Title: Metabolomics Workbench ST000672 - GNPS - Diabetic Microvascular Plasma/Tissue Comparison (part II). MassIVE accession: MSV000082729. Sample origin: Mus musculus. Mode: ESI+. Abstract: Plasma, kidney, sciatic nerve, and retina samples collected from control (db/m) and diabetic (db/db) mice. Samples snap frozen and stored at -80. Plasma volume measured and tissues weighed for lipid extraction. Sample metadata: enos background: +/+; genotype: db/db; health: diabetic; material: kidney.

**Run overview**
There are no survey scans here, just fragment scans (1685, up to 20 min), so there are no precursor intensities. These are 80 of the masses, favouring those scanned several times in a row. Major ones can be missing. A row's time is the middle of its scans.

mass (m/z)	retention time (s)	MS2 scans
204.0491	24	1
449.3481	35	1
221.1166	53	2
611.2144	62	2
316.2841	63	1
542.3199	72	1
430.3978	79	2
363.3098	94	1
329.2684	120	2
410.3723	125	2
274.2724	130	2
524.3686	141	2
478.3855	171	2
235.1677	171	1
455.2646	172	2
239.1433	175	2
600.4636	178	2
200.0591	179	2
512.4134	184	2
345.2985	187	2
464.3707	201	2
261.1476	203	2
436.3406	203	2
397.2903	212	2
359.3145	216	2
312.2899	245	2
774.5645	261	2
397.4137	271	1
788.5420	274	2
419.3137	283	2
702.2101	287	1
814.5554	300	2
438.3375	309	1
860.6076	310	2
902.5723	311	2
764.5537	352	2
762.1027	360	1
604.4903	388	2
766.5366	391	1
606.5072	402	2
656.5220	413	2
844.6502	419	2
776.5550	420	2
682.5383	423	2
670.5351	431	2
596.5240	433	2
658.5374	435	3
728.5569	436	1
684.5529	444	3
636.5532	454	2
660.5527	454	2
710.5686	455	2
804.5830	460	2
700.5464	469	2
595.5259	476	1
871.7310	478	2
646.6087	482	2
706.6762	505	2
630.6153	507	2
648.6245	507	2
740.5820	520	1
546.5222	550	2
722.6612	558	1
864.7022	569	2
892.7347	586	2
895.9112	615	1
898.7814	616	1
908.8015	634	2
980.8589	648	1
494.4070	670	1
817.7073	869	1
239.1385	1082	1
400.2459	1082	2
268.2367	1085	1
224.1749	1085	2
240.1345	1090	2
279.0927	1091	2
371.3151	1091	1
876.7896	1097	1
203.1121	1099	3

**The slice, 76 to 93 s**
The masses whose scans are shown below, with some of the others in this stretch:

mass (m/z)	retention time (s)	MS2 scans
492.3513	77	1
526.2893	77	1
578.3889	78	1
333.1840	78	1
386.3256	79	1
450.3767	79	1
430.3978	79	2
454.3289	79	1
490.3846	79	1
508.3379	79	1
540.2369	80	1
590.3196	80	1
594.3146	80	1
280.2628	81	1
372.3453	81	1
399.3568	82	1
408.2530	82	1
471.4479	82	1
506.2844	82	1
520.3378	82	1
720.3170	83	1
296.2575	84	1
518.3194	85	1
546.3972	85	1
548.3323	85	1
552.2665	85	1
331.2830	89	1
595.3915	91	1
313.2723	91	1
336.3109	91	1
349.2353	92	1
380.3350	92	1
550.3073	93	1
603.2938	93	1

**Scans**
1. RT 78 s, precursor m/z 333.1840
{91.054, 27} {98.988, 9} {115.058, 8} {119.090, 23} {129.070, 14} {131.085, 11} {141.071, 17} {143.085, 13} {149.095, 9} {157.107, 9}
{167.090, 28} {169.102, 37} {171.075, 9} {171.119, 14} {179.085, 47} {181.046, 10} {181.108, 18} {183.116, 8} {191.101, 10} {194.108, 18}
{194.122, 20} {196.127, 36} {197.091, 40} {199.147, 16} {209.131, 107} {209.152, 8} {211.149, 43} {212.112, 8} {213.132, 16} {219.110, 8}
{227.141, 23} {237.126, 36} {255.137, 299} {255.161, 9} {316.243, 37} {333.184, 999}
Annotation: Small ions: 169.102 C13H13+, 91.054 C7H7+. Formula: undetermined. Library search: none.

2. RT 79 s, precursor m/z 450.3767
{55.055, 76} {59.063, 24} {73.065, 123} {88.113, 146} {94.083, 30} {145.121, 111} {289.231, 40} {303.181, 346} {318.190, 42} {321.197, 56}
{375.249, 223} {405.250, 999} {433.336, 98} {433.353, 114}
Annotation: Ion formula probably C24H52NO6+. Another ion of the same compound would help confirm this.

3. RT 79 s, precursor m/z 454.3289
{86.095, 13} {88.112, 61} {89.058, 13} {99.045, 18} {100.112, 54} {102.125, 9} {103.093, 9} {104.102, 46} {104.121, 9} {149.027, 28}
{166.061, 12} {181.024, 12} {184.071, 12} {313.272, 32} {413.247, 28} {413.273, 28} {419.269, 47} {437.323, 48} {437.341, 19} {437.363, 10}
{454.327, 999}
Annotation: Small ions: 100.112 C6H14N+, 88.112 C5H14N+. Formula: undetermined. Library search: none.

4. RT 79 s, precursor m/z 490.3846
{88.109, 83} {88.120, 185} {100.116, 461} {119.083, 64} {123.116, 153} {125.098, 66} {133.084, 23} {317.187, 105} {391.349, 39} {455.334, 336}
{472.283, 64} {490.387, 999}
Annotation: Ion formula probably C30H52NO4+. A better scan would help confirm this.

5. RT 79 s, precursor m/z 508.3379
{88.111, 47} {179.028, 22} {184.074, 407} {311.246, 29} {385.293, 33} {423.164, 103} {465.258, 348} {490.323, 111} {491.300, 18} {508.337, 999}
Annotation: Probably LPC 17:1, C25H50NO7P, as [M+H]+.

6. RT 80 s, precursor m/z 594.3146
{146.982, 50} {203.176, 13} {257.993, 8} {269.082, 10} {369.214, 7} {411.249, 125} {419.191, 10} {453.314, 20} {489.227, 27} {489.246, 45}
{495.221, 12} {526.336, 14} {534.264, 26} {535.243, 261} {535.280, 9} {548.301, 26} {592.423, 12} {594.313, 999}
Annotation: Ion formula probably C29H50NNaO8P+.
Peak assignments: m/z 594.313 C29H50NNaO8P+ precursor; m/z 535.243 C26H41NaO8P+ (loss of C3H9N); m/z 453.314 C26H46O4P+; m/z 146.982 C2H5NaO4P+

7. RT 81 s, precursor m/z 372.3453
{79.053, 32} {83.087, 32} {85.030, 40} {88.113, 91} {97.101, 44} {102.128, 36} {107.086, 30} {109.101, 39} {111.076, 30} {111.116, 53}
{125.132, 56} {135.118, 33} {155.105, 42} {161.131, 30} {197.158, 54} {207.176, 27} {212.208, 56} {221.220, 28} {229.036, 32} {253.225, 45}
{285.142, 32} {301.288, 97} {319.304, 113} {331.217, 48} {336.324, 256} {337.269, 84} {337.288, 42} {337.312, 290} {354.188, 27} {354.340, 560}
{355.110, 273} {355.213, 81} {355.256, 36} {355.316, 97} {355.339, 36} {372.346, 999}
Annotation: The ion is C22H46NO3+.

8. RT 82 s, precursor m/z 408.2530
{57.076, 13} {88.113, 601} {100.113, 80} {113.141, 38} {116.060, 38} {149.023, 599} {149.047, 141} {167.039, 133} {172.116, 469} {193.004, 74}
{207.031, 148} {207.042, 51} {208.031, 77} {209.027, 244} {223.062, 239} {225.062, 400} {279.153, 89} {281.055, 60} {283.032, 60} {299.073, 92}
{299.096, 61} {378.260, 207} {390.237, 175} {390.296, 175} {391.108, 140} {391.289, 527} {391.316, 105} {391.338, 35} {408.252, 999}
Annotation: Small ions: 100.113 C6H14N+, 88.113 C5H14N+. Formula: undetermined. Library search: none.

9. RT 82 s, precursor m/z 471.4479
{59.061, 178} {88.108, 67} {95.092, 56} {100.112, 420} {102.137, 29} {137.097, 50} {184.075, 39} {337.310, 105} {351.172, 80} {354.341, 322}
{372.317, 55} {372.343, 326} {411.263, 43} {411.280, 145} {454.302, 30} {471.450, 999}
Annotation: Small ions: 137.097 C9H13O+, 100.112 C6H14N+, 59.061 C2H7N2+. Formula: undetermined. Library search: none.

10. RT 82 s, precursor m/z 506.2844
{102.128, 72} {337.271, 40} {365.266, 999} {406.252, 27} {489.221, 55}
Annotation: Losses from the precursor: C2H8NO4P to 365.266. Small ions: 102.128 C6H16N+. Formula: undetermined. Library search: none.

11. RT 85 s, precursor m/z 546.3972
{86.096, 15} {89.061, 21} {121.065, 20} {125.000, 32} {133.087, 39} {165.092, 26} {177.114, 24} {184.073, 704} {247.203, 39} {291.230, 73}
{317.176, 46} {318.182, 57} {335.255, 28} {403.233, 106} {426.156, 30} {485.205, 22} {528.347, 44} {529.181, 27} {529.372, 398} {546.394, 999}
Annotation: Losses from the precursor: NH3 to 529.372. Formula: undetermined. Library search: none.

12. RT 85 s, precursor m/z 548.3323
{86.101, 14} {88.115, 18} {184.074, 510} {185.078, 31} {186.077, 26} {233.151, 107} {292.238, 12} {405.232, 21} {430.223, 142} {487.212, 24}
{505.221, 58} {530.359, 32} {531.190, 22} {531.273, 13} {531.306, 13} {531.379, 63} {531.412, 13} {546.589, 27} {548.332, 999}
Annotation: Ion formula probably C27H51NO8P+. A better scan would help confirm this.
Peak assignments: m/z 548.332 C27H51NO8P+ precursor; m/z 184.074 C5H15NO4P+

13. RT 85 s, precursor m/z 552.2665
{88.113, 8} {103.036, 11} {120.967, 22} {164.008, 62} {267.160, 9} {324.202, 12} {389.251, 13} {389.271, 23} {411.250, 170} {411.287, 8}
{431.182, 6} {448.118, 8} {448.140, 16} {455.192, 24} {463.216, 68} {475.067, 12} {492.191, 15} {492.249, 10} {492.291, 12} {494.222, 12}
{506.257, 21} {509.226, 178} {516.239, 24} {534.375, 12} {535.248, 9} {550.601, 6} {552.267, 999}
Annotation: Ion formula probably C26H44NNaO8P+.
Peak assignments: m/z 552.267 C26H44NNaO8P+ precursor; m/z 509.226 C24H39NaO8P+ (loss of C2H5N); m/z 492.249 C24H40NNaO6P+ (loss of C2H4O2); m/z 411.250 C24H36NaO4+; m/z 267.160 C15H23O4+; m/z 164.008 C2H8NNaO4P+

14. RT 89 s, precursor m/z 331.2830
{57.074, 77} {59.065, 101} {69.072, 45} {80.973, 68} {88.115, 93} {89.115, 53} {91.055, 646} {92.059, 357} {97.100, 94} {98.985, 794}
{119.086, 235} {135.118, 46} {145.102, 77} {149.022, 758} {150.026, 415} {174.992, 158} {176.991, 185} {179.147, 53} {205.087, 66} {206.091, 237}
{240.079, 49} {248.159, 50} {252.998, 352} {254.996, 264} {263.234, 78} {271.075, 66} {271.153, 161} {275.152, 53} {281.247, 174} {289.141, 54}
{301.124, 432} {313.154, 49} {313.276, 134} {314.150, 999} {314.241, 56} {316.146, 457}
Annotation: Small ions: 119.086 C9H11+, 97.100 C7H13+, 91.055 C7H7+. Possible markers: 91.055 (benzyl or tropylium). Formula: undetermined. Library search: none.

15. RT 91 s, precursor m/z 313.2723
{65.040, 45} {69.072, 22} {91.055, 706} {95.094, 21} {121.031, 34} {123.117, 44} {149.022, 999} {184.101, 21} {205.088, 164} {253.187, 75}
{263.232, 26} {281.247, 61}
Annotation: Ion formula probably C19H37O3+. Possibly formed in the source.

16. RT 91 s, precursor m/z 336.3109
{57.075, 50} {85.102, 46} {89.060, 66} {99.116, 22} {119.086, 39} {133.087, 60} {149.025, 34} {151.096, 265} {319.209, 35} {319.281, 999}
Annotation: The ion is C18H42NO4+.

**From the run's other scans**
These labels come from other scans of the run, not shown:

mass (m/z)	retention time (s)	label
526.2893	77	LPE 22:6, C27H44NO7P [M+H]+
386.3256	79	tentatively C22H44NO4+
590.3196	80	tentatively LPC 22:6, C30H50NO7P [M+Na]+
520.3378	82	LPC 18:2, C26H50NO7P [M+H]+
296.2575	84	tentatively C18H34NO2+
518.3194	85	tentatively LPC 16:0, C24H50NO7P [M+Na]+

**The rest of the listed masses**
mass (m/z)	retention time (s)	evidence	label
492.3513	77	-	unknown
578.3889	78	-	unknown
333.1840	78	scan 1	unknown
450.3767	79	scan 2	tentatively C24H52NO6+
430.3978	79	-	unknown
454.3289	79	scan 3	unknown
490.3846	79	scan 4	tentatively C30H52NO4+
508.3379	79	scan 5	likely LPC 17:1, C25H50NO7P [M+H]+
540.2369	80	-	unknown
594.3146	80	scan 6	tentatively C29H50NNaO8P+
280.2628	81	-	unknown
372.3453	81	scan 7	probably C22H46NO3+
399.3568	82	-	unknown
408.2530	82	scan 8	unknown
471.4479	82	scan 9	unknown
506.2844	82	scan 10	unknown
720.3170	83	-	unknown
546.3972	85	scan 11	unknown
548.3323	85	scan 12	tentatively C27H51NO8P+
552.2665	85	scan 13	tentatively C26H44NNaO8P+
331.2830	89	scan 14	unknown
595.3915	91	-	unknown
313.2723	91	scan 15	tentatively C19H37O3+
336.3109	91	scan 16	probably C18H42NO4+
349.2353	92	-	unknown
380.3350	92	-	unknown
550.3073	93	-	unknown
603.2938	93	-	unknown